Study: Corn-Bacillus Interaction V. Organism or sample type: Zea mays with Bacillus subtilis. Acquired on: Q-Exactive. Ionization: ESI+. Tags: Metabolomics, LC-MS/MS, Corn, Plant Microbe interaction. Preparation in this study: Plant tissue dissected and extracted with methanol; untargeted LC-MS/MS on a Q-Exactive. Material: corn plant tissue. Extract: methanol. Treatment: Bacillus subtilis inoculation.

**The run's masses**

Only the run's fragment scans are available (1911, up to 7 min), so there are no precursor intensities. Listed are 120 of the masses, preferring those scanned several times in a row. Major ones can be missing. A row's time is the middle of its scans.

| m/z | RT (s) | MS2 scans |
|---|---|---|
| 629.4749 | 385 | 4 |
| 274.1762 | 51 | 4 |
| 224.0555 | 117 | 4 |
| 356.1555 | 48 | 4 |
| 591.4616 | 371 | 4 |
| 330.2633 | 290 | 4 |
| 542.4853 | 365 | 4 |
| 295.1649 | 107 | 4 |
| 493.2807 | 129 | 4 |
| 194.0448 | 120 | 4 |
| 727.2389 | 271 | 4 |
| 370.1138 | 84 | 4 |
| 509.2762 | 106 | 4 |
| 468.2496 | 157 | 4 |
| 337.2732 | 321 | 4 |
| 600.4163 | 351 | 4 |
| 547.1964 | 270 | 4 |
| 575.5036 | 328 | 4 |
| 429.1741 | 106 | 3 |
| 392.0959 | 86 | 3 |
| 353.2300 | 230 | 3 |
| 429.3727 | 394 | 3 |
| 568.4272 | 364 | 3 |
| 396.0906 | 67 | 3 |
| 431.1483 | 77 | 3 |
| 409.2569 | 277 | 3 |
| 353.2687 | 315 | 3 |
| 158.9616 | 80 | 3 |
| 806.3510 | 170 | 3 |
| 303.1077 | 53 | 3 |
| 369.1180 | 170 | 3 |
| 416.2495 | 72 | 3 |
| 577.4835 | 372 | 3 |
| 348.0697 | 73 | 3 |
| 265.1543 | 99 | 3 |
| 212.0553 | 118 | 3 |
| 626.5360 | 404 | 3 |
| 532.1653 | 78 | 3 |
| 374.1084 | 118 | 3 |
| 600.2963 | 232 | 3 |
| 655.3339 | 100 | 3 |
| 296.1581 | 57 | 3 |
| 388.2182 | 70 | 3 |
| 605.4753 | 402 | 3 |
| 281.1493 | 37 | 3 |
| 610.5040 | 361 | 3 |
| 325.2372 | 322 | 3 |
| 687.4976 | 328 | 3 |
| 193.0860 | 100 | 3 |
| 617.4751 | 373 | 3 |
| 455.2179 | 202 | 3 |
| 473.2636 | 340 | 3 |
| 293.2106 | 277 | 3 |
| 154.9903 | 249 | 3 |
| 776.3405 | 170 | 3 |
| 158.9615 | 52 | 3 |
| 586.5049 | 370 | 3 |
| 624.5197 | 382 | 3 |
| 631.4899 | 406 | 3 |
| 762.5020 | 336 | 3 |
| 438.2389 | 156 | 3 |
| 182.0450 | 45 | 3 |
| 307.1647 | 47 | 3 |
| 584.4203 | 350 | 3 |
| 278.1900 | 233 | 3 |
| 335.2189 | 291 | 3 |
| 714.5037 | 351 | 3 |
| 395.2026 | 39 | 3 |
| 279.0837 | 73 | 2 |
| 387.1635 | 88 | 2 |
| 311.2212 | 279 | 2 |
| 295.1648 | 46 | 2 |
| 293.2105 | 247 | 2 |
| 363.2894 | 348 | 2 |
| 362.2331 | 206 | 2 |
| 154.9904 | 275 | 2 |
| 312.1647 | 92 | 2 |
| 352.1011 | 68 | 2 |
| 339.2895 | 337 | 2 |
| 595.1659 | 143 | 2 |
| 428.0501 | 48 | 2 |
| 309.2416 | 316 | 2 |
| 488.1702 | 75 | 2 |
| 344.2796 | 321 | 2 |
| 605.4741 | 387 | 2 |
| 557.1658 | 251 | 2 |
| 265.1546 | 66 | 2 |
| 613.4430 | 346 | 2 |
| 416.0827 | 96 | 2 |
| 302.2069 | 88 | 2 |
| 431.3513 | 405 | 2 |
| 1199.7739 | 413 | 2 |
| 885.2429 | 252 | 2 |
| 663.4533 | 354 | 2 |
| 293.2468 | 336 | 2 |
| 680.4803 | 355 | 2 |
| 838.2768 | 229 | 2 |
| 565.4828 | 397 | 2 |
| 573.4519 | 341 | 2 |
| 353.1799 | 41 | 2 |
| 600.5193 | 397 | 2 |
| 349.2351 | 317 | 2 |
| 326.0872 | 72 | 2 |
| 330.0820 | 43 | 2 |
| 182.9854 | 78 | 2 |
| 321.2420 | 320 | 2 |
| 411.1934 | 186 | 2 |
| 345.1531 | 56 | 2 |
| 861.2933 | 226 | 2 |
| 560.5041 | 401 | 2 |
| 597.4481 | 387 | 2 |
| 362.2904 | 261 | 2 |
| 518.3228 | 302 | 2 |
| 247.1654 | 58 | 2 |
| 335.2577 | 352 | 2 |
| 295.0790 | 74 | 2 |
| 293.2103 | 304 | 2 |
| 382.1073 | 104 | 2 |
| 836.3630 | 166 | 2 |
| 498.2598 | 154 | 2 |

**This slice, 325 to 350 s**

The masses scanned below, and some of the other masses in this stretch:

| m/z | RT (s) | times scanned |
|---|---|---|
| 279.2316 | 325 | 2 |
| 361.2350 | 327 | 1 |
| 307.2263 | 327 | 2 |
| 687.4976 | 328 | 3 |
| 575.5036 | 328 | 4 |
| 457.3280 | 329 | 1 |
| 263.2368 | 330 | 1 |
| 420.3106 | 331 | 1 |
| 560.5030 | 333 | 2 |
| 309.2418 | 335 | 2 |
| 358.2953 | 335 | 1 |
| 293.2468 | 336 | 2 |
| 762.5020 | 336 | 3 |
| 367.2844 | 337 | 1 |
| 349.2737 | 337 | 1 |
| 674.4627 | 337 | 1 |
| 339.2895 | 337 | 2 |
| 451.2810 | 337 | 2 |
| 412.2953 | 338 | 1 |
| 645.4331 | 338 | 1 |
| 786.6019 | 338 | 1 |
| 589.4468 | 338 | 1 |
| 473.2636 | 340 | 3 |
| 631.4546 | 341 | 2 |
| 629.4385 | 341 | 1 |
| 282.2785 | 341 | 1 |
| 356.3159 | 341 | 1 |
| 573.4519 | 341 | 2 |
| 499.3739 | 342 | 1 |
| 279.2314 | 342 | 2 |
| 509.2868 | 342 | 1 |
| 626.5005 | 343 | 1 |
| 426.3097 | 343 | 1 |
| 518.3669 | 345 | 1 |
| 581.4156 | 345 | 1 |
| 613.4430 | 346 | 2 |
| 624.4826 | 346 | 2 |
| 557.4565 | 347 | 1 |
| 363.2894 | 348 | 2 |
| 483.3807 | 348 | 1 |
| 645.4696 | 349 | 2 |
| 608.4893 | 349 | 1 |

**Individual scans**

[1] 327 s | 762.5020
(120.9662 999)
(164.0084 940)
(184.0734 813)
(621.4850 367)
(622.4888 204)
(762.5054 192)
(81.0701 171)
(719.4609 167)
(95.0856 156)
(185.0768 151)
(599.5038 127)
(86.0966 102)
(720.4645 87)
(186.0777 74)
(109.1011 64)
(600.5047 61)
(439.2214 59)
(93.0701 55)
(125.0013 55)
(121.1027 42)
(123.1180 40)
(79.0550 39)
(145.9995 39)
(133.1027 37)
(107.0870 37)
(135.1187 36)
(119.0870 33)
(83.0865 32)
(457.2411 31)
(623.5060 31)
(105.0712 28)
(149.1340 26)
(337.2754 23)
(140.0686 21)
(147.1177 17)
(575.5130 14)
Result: The ion is C41H74NNaO8P+. Confidence 0.94. Class: Glycerophospholipids.
Peak formulas, by exact mass: 81.0701 = C6H9+; 86.0966 = C5H12N+; 93.0701 = C7H9+; 95.0856 = C7H11+; 109.1011 = C8H13+; 164.0084 = C2H8NNaO4P+; 621.4850 = C39H66NaO4+; 719.4609 = C39H69NaO8P+ (loss of C2H5N); 762.5054 = precursor

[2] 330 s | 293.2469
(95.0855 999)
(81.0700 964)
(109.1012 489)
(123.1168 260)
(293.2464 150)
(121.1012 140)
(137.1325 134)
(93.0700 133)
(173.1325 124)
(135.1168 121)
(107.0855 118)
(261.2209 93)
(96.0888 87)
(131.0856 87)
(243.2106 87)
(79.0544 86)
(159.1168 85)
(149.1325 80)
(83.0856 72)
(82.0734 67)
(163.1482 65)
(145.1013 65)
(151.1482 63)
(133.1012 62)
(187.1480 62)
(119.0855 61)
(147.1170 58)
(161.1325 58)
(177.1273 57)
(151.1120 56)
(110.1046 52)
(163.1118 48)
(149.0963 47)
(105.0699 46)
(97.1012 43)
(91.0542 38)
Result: Tentatively the lipid FA 18:3 methyl ester (C19H32O2, [M+H]+). Confidence 0.54.
Peak formulas, by exact mass: 79.0544 = C6H7+; 81.0700 = C6H9+; 83.0856 = C6H11+; 93.0700 = C7H9+; 95.0855 = C7H11+; 97.1012 = C7H13+; 105.0699 = C8H9+; 107.0855 = C8H11+; 109.1012 = C8H13+; 119.0855 = C9H11+; 121.1012 = C9H13+; 123.1168 = C9H15+; 131.0856 = C10H11+; 133.1012 = C10H13+; 135.1168 = C10H15+; 137.1325 = C10H17+; 145.1013 = C11H13+; 147.1170 = C11H15+; 149.0963 = C10H13O+; 149.1325 = C11H17+; 151.1120 = C10H15O+; 151.1482 = C11H19+; 159.1168 = C12H15+; 161.1325 = C12H17+; 163.1118 = C11H15O+; 163.1482 = C12H19+; 177.1273 = C12H17O+; 243.2106 = C18H27+; 261.2209 = C18H29O+ (loss of CH4O); 293.2464 = precursor

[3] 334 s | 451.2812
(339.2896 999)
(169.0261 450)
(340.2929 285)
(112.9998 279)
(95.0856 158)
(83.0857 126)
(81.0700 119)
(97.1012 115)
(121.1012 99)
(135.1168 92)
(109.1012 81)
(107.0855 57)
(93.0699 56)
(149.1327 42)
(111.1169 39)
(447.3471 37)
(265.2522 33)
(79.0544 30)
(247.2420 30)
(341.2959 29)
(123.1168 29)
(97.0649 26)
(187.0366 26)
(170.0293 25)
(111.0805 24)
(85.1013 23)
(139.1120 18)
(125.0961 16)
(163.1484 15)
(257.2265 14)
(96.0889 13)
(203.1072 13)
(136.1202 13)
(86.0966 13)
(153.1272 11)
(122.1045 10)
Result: Tentatively CCCCCCCCC=CCCCCCCCC(=O)OCC(O)COP(=O)(O)OC or a related isomer (C22H43O7P, [M+H]+). Confidence 0.63. Class: Glycerophospholipids.
Peak formulas, by exact mass: 81.0700 = C6H9+; 83.0857 = C6H11+; 93.0699 = C7H9+; 95.0856 = C7H11+; 97.1012 = C7H13+; 107.0855 = C8H11+; 109.1012 = C8H13+; 112.9998 = CH6O4P+; 121.1012 = C9H13+; 135.1168 = C10H15+; 149.1327 = C11H17+; 169.0261 = C4H10O5P+; 339.2896 = C21H39O3+

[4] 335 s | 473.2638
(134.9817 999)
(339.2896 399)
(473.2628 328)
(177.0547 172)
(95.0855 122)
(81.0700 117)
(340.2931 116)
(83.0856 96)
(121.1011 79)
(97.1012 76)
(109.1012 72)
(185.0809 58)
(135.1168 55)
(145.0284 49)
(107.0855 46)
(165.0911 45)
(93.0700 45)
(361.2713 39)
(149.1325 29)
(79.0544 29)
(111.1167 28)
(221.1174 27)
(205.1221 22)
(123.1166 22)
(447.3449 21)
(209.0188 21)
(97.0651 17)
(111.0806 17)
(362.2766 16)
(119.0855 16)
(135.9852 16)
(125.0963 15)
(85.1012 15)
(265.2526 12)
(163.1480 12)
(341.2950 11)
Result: Appears at about the same time as scan 3, and the two masses fit one molecule, C22H43O7P, as [M+H]+ there and [M+Na]+ here. That would make the ion C22H43NaO7P+.
Peak formulas, by exact mass: 81.0700 = C6H9+; 83.0856 = C6H11+; 93.0700 = C7H9+; 95.0855 = C7H11+; 97.1012 = C7H13+; 107.0855 = C8H11+; 109.1012 = C8H13+; 121.1011 = C9H13+; 134.9817 = CH5NaO4P+; 135.1168 = C10H15+; 145.0284 = C9H5O2+; 165.0911 = C10H13O2+; 177.0547 = C10H9O3+; 185.0809 = C9H13O4+; 339.2896 = C21H39O3+; 473.2628 = precursor
Chance of each structure for C22H43O7P [M+Na]+: CCCCCCCCC=CCCCCCCCC(=O)OCC(O)COP(=O)(O)OC, p=0.54; CCCCCCCCC=CCCCCCCCC(=O)OC(CO)COP(=O)(O)OC, p=0.08; other, p=0.38

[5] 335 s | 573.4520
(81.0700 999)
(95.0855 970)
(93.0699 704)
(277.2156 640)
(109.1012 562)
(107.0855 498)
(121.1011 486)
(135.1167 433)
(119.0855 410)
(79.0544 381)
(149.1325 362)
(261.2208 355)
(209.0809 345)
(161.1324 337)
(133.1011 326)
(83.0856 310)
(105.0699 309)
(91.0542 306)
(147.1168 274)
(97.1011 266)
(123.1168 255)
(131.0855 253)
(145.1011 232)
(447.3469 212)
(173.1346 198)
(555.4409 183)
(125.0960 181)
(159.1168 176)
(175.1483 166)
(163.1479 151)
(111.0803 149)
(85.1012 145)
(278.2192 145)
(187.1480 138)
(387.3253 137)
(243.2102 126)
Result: The ion is C36H61O5+. This scan alone may not settle the call. Confidence 0.94.
Peak formulas, by exact mass: 79.0544 = C6H7+; 81.0700 = C6H9+; 83.0856 = C6H11+; 85.1012 = C6H13+; 91.0542 = C7H7+; 93.0699 = C7H9+; 95.0855 = C7H11+; 97.1011 = C7H13+; 105.0699 = C8H9+; 107.0855 = C8H11+; 109.1012 = C8H13+; 111.0803 = C7H11O+; 119.0855 = C9H11+; 121.1011 = C9H13+; 123.1168 = C9H15+; 125.0960 = C8H13O+; 131.0855 = C10H11+; 133.1011 = C10H13+; 135.1167 = C10H15+; 145.1011 = C11H13+; 147.1168 = C11H15+; 149.1325 = C11H17+; 159.1168 = C12H15+; 161.1324 = C12H17+; 163.1479 = C12H19+; 175.1483 = C13H19+; 187.1480 = C14H19+; 209.0809 = C11H13O4+; 243.2102 = C18H27+; 261.2208 = C18H29O+; 277.2156 = C18H29O2+; 387.3253 = C26H43O2+; 447.3469 = C28H47O4+; 555.4409 = C36H59O4+ (loss of H2O)

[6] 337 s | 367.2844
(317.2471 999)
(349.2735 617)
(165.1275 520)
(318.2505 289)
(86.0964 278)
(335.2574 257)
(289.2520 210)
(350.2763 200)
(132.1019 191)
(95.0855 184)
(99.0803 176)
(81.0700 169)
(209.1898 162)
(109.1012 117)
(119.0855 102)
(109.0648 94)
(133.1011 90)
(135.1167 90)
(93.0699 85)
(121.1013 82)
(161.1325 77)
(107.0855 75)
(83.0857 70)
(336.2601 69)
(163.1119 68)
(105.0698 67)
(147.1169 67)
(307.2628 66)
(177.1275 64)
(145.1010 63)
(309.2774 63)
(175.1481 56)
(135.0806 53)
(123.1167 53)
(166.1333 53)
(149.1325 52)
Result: Level 4: C22H39O4+.
Peak formulas, by exact mass: 81.0700 = C6H9+; 83.0857 = C6H11+; 93.0699 = C7H9+; 95.0855 = C7H11+; 99.0803 = C6H11O+; 105.0698 = C8H9+; 107.0855 = C8H11+; 109.0648 = C7H9O+; 109.1012 = C8H13+; 119.0855 = C9H11+; 121.1013 = C9H13+; 123.1167 = C9H15+; 133.1011 = C10H13+; 135.0806 = C9H11O+; 135.1167 = C10H15+; 145.1010 = C11H13+; 147.1169 = C11H15+; 149.1325 = C11H17+; 161.1325 = C12H17+; 163.1119 = C11H15O+; 165.1275 = C11H17O+; 175.1481 = C13H19+; 177.1275 = C12H17O+; 209.1898 = C14H25O+; 289.2520 = C20H33O+ (loss of C2H6O3); 307.2628 = C20H35O2+ (loss of C2H4O2); 309.2774 = C20H37O2+ (loss of C2H2O2); 317.2471 = C21H33O2+; 335.2574 = C21H35O3+ (loss of CH4O); 349.2735 = C22H37O3+ (loss of H2O)

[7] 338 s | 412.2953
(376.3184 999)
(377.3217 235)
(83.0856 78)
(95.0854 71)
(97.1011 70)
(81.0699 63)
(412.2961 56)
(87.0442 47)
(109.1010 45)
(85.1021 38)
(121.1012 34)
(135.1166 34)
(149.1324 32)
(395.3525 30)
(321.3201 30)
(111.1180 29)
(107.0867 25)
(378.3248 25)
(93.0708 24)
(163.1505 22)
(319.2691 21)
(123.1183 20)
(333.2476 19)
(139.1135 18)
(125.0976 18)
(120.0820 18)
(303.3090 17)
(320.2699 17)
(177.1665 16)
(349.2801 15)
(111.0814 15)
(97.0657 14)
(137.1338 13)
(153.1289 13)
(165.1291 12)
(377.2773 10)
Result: Mass differences fit HCl to 376.3184. By mass alone: 97.1011 C7H13+, 95.0854 C7H11+, 83.0856 C6H11+, 81.0699 C6H9+.

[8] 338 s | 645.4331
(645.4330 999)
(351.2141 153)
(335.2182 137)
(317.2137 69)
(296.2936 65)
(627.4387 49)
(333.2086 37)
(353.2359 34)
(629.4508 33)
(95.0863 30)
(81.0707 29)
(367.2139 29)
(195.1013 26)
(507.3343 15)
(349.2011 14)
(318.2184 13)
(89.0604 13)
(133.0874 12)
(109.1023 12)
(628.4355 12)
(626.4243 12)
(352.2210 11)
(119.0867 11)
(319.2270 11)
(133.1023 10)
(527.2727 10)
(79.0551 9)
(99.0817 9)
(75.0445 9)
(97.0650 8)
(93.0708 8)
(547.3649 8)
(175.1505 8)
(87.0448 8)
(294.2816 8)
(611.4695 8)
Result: Tentative composition C36H62NaO8+. Confidence 0.80.
Peak formulas, by exact mass: 75.0445 = C3H7O2+; 79.0551 = C6H7+; 81.0707 = C6H9+; 87.0448 = C4H7O2+; 93.0708 = C7H9+; 95.0863 = C7H11+; 97.0650 = C6H9O+; 109.1023 = C8H13+; 119.0867 = C9H11+; 133.1023 = C10H13+; 195.1013 = C11H15O3+; 319.2270 = C20H31O3+; 333.2086 = C20H29O4+; 335.2182 = C18H32NaO4+; 367.2139 = C20H31O6+; 507.3343 = C29H47O7+; 547.3649 = C32H51O7+; 645.4330 = precursor

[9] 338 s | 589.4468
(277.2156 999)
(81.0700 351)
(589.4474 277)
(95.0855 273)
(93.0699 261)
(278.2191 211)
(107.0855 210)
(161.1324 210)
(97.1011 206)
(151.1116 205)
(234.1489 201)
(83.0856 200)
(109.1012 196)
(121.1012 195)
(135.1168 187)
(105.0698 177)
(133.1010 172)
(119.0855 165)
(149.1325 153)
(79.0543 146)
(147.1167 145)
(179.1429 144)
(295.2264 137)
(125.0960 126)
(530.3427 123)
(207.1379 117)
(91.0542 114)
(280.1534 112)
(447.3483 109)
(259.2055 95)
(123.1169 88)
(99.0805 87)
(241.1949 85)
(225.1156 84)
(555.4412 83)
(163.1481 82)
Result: The ion is C36H61O6+. Confidence 0.99.
Peak formulas, by exact mass: 79.0543 = C6H7+; 81.0700 = C6H9+; 83.0856 = C6H11+; 91.0542 = C7H7+; 93.0699 = C7H9+; 95.0855 = C7H11+; 97.1011 = C7H13+; 99.0805 = C6H11O+; 105.0698 = C8H9+; 107.0855 = C8H11+; 109.1012 = C8H13+; 119.0855 = C9H11+; 121.1012 = C9H13+; 123.1169 = C9H15+; 125.0960 = C8H13O+; 133.1010 = C10H13+; 135.1168 = C10H15+; 147.1167 = C11H15+; 149.1325 = C11H17+; 151.1116 = C10H15O+; 161.1324 = C12H17+; 163.1481 = C12H19+; 179.1429 = C12H19O+; 207.1379 = C13H19O2+; 241.1949 = C18H25+; 259.2055 = C18H27O+; 277.2156 = C18H29O2+; 295.2264 = C18H31O3+; 447.3483 = C28H47O4+; 589.4474 = precursor

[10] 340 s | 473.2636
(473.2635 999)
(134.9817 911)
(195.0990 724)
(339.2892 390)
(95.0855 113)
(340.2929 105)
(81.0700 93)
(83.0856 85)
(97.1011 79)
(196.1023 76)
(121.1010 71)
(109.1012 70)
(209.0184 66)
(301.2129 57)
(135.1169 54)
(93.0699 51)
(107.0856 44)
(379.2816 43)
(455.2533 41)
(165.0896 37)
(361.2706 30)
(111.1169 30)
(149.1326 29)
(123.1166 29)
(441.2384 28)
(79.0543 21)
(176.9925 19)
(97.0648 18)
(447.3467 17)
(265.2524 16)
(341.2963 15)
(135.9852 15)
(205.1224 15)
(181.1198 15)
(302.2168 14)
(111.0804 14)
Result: Elutes with scan 3, and the two masses fit one molecule, C22H43O7P, as [M+H]+ there and [M+Na]+ here. Tentatively CCCCCCCCC=CCCCCCCCC(=O)OCC(O)COP(=O)(O)OC or a related isomer (C22H43O7P, [M+Na]+). Confidence 0.51. Class: Glycerophospholipids.
Peak formulas, by exact mass: 81.0700 = C6H9+; 83.0856 = C6H11+; 93.0699 = C7H9+; 95.0855 = C7H11+; 97.1011 = C7H13+; 107.0856 = C8H11+; 109.1012 = C8H13+; 121.1010 = C9H13+; 134.9817 = CH5NaO4P+; 135.1169 = C10H15+; 165.0896 = C8H14NaO2+; 195.0990 = C9H16NaO3+; 209.0184 = C4H11NaO6P+; 379.2816 = C21H40NaO4+ (loss of CH3O3P); 455.2533 = C22H41NaO6P+ (loss of H2O); 473.2635 = precursor
Chance of each structure for C22H43O7P [M+Na]+: CCCCCCCCC=CCCCCCCCC(=O)OCC(O)COP(=O)(O)OC, p=0.35; CCCCCCCCC=CCCCCCCCC(=O)OC(CO)COP(=O)(O)OC, p=0.25; other, p=0.40

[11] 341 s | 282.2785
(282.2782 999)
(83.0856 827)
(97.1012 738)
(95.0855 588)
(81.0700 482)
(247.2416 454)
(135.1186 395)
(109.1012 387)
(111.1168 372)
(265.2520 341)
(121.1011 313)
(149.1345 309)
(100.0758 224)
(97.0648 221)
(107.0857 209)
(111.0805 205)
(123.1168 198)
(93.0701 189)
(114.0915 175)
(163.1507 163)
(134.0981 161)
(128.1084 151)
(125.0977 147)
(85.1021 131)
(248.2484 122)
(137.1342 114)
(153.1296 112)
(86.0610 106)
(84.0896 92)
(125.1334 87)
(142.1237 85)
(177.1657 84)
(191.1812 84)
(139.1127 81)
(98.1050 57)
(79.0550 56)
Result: The ion is C18H36NO+. Confidence 1.00. Class: Fatty Acyls. May be an in-source fragment.
Peak formulas, by exact mass: 79.0550 = C6H7+; 81.0700 = C6H9+; 83.0856 = C6H11+; 85.1021 = C6H13+; 86.0610 = C4H8NO+; 93.0701 = C7H9+; 95.0855 = C7H11+; 97.0648 = C6H9O+; 97.1012 = C7H13+; 100.0758 = C5H10NO+; 107.0857 = C8H11+; 109.1012 = C8H13+; 111.0805 = C7H11O+; 111.1168 = C8H15+; 114.0915 = C6H12NO+; 121.1011 = C9H13+; 123.1168 = C9H15+; 125.1334 = C9H17+; 139.1127 = C9H15O+; 142.1237 = C8H16NO+; 247.2416 = C18H31+ (loss of H2O + NH3); 265.2520 = C18H33O+ (loss of NH3); 282.2782 = precursor

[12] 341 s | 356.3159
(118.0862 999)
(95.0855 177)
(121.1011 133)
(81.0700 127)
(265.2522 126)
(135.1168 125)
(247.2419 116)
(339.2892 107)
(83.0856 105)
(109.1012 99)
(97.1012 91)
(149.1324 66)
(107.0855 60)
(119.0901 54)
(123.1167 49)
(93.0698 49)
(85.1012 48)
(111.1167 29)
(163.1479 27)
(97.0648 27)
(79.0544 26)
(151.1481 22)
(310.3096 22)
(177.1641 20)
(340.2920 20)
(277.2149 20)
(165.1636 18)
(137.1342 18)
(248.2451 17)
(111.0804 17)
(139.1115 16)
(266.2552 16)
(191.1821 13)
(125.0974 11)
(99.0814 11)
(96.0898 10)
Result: The ion is C21H42NO3+. Confidence 1.00. Class: Carboxylic acids and derivatives.
Peak formulas, by exact mass: 81.0700 = C6H9+; 83.0856 = C6H11+; 85.1012 = C6H13+; 93.0698 = C7H9+; 95.0855 = C7H11+; 97.1012 = C7H13+; 107.0855 = C8H11+; 109.1012 = C8H13+; 118.0862 = C5H12NO2+; 121.1011 = C9H13+; 123.1167 = C9H15+; 135.1168 = C10H15+; 149.1324 = C11H17+; 247.2419 = C18H31+; 265.2522 = C18H33O+ (loss of C3H9NO2); 339.2892 = C21H39O3+ (loss of NH3)

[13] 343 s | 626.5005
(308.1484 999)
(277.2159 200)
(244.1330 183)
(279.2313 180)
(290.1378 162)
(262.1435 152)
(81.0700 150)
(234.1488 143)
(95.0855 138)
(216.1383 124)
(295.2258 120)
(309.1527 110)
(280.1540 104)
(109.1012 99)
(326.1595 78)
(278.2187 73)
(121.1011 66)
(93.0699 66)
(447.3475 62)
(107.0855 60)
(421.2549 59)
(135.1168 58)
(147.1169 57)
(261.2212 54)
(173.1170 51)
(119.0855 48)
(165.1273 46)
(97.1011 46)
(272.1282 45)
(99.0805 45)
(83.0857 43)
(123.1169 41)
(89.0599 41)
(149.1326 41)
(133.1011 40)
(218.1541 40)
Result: Tentative composition C36H68NO7+. Confidence 0.52.
Peak formulas, by exact mass: 81.0700 = C6H9+; 83.0857 = C6H11+; 93.0699 = C7H9+; 95.0855 = C7H11+; 97.1011 = C7H13+; 99.0805 = C6H11O+; 107.0855 = C8H11+; 109.1012 = C8H13+; 119.0855 = C9H11+; 121.1011 = C9H13+; 123.1169 = C9H15+; 133.1011 = C10H13+; 135.1168 = C10H15+; 147.1169 = C11H15+; 149.1326 = C11H17+; 165.1273 = C11H17O+; 173.1170 = C9H17O3+; 216.1383 = C14H18NO+; 218.1541 = C14H20NO+; 234.1488 = C14H20NO2+; 244.1330 = C15H18NO2+; 261.2212 = C18H29O+; 262.1435 = C15H20NO3+; 272.1282 = C16H18NO3+; 277.2159 = C18H29O2+; 279.2313 = C18H31O2+; 280.1540 = C15H22NO4+; 290.1378 = C16H20NO4+; 295.2258 = C18H31O3+; 308.1484 = C16H22NO5+; 326.1595 = C16H24NO6+

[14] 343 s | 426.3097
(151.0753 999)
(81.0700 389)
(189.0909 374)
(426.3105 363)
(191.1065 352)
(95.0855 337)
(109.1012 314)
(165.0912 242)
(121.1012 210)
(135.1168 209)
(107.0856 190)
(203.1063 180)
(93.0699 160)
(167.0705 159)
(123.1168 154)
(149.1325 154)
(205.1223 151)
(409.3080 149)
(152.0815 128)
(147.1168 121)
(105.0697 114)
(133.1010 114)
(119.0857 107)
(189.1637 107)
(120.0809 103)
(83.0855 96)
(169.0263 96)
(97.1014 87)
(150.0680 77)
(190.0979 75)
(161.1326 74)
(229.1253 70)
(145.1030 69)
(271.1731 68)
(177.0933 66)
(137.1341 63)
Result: By mass alone: 161.1326 C12H17+, 149.1325 C11H17+, 147.1168 C11H15+, 135.1168 C10H15+, 133.1010 C10H13+, 123.1168 C9H15+, 121.1012 C9H13+, 120.0809 C8H10N+, 119.0857 C9H11+, 109.1012 C8H13+, 107.0856 C8H11+, 105.0697 C8H9+, 97.1014 C7H13+, 95.0855 C7H11+, 93.0699 C7H9+, 83.0855 C6H11+, 81.0700 C6H9+.

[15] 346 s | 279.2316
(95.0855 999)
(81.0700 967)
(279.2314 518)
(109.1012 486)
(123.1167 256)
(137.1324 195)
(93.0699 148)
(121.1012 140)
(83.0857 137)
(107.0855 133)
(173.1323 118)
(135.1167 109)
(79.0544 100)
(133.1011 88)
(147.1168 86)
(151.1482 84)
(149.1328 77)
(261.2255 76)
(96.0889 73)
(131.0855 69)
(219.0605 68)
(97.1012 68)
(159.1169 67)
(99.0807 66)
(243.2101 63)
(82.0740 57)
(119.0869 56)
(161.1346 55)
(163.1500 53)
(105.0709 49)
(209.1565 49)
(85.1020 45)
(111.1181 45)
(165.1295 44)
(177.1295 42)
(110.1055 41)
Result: Lipid FA 18:3 (C18H30O2, [M+H]+), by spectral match. Belongs to fatty acid.
Peak formulas, by exact mass: 79.0544 = C6H7+; 81.0700 = C6H9+; 83.0857 = C6H11+; 93.0699 = C7H9+; 95.0855 = C7H11+; 97.1012 = C7H13+; 105.0709 = C8H9+; 107.0855 = C8H11+; 109.1012 = C8H13+; 121.1012 = C9H13+; 123.1167 = C9H15+; 131.0855 = C10H11+; 133.1011 = C10H13+; 135.1167 = C10H15+; 137.1324 = C10H17+; 147.1168 = C11H15+; 149.1328 = C11H17+; 151.1482 = C11H19+; 243.2101 = C18H27+ (loss of 2 H2O); 279.2314 = precursor

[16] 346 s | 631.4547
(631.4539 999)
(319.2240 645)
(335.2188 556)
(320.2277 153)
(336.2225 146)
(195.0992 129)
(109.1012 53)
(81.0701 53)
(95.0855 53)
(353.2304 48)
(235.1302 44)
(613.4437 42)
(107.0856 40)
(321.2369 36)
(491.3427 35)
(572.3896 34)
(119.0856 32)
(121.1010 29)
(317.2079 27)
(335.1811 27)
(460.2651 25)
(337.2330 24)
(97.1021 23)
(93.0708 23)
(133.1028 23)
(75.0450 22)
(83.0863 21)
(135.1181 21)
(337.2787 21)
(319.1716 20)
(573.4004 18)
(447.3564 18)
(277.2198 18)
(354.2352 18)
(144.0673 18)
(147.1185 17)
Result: Ion C36H64NaO7+, likely [M+Na]+ of C36H64O7; structure open. Confidence 0.94. Class: Fatty Acyls.
Peak formulas, by exact mass: 81.0701 = C6H9+; 95.0855 = C7H11+; 107.0856 = C8H11+; 109.1012 = C8H13+; 119.0856 = C9H11+; 121.1010 = C9H13+; 195.0992 = C9H16NaO3+; 235.1302 = C12H20NaO3+; 317.2079 = C18H30NaO3+; 319.2240 = C18H32NaO3+; 335.2188 = C18H32NaO4+; 613.4437 = C36H62NaO6+ (loss of H2O); 631.4539 = precursor

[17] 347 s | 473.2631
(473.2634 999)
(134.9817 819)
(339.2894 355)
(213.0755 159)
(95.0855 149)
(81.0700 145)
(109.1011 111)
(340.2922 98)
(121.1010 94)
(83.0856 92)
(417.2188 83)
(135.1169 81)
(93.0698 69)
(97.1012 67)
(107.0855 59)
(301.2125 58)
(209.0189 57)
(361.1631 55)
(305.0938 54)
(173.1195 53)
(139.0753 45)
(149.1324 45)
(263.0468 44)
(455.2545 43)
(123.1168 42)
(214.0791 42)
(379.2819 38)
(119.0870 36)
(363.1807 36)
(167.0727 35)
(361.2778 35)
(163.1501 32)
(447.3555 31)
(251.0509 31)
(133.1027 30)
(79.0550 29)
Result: This mass peaks at the same time as that of scan 3, and together they fit one molecule, C22H43O7P, as [M+H]+ there and [M+Na]+ here. Tentatively CCCCCCCCC=CCCCCCCCC(=O)OCC(O)COP(=O)(O)OC or a related isomer (C22H43O7P, [M+Na]+). Confidence 0.51. Class: Glycerophospholipids.
Peak formulas, by exact mass: 81.0700 = C6H9+; 83.0856 = C6H11+; 93.0698 = C7H9+; 95.0855 = C7H11+; 97.1012 = C7H13+; 107.0855 = C8H11+; 109.1011 = C8H13+; 121.1010 = C9H13+; 123.1168 = C9H15+; 134.9817 = CH5NaO4P+; 135.1169 = C10H15+; 139.0753 = C8H11O2+; 149.1324 = C11H17+; 209.0189 = C4H11NaO6P+; 379.2819 = C21H40NaO4+ (loss of CH3O3P); 455.2545 = C22H41NaO6P+ (loss of H2O); 473.2634 = precursor
Chance of each structure for C22H43O7P [M+Na]+: CCCCCCCCC=CCCCCCCCC(=O)OCC(O)COP(=O)(O)OC, p=0.36; CCCCCCCCC=CCCCCCCCC(=O)OC(CO)COP(=O)(O)OC, p=0.16; other, p=0.48

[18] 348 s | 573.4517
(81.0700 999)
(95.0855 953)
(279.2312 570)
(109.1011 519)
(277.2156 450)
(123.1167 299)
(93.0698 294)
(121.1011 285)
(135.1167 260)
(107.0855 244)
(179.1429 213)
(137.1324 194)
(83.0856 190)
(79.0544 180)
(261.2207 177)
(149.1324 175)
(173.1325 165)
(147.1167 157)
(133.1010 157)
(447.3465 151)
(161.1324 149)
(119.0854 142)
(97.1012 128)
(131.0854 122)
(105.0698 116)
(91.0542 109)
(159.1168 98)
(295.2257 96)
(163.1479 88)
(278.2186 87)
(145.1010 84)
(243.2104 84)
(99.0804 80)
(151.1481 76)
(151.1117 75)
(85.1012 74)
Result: Tentative composition C36H61O5+. Confidence 0.55.
Peak formulas, by exact mass: 79.0544 = C6H7+; 81.0700 = C6H9+; 83.0856 = C6H11+; 85.1012 = C6H13+; 91.0542 = C7H7+; 93.0698 = C7H9+; 95.0855 = C7H11+; 97.1012 = C7H13+; 99.0804 = C6H11O+; 105.0698 = C8H9+; 107.0855 = C8H11+; 109.1011 = C8H13+; 119.0854 = C9H11+; 121.1011 = C9H13+; 123.1167 = C9H15+; 131.0854 = C10H11+; 133.1010 = C10H13+; 135.1167 = C10H15+; 137.1324 = C10H17+; 145.1010 = C11H13+; 147.1167 = C11H15+; 149.1324 = C11H17+; 151.1117 = C10H15O+; 151.1481 = C11H19+; 159.1168 = C12H15+; 161.1324 = C12H17+; 163.1479 = C12H19+; 173.1325 = C13H17+; 179.1429 = C12H19O+; 243.2104 = C18H27+; 261.2207 = C18H29O+; 277.2156 = C18H29O2+; 279.2312 = C18H31O2+; 295.2257 = C18H31O3+; 447.3465 = C28H47O4+

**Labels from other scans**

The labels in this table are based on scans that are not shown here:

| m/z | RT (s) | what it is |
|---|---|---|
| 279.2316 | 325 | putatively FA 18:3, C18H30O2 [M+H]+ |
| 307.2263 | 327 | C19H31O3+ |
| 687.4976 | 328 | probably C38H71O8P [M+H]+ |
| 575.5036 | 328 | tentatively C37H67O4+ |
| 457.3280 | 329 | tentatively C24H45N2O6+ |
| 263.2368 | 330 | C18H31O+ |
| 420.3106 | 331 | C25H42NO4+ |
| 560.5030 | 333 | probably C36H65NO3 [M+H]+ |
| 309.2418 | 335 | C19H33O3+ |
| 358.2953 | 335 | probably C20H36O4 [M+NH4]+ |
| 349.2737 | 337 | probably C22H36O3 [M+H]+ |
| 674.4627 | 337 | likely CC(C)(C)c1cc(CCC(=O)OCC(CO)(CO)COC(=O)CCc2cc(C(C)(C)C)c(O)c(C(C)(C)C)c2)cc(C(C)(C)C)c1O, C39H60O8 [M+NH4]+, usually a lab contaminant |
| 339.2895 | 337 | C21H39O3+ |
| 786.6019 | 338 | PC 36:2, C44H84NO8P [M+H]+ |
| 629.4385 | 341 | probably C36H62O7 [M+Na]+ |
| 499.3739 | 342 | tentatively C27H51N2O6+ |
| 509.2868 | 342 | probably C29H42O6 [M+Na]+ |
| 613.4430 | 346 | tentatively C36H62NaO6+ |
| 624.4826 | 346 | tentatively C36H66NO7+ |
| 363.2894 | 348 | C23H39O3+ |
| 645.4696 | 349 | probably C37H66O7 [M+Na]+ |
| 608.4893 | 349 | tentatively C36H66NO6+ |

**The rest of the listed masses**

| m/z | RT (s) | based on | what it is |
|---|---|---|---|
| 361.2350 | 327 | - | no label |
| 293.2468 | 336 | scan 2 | tentatively FA 18:3 methyl ester, C19H32O2 [M+H]+ |
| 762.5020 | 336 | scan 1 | C41H74NNaO8P+ |
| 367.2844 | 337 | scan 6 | C22H39O4+ |
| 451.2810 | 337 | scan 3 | tentatively CCCCCCCCC=CCCCCCCCC(=O)OCC(O)COP(=O)(O)OC or an isomer, C22H43O7P [M+H]+ |
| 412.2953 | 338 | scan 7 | no label |
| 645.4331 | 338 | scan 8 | tentatively C36H62NaO8+ |
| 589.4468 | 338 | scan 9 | C36H61O6+ |
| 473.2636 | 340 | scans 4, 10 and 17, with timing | probably [M+Na]+ of the molecule that gives 451.2810 (tentatively CCCCCCCCC=CCCCCCCCC(=O)OCC(O)COP(=O)(O)OC or an isomer) |
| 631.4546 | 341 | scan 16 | probably C36H64O7 [M+Na]+ |
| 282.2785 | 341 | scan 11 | C18H36NO+ |
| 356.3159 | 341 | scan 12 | C21H42NO3+ |
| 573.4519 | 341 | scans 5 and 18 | probably C36H61O5+ |
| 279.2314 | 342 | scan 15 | putatively FA 18:3, C18H30O2 [M+H]+ |
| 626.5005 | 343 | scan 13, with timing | probably [M+NH4]+ of the molecule that gives 631.4546 (C36H64O7) |
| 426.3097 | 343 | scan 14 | no label |
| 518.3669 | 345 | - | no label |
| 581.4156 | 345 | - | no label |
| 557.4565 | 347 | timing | probably [2M+H]+ of the molecule that gives 279.2314 (putatively FA 18:3) |
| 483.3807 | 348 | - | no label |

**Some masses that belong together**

- At 337 s, 2 masses probably come from one molecule, tentatively CCCCCCCCC=CCCCCCCCC(=O)OCC(O)COP(=O)(O)OC or an isomer (C22H43O7P): 451.2810 [M+H]+ and 473.2636 [M+Na]+.
- At 341 s, 2 masses probably come from one molecule, C36H64O7: 631.4546 [M+Na]+ and 626.5005 [M+NH4]+.
- At 342 s, 2 masses probably come from one molecule, putatively FA 18:3 (C18H30O2): 279.2314 [M+H]+ and 557.4565 [2M+H]+.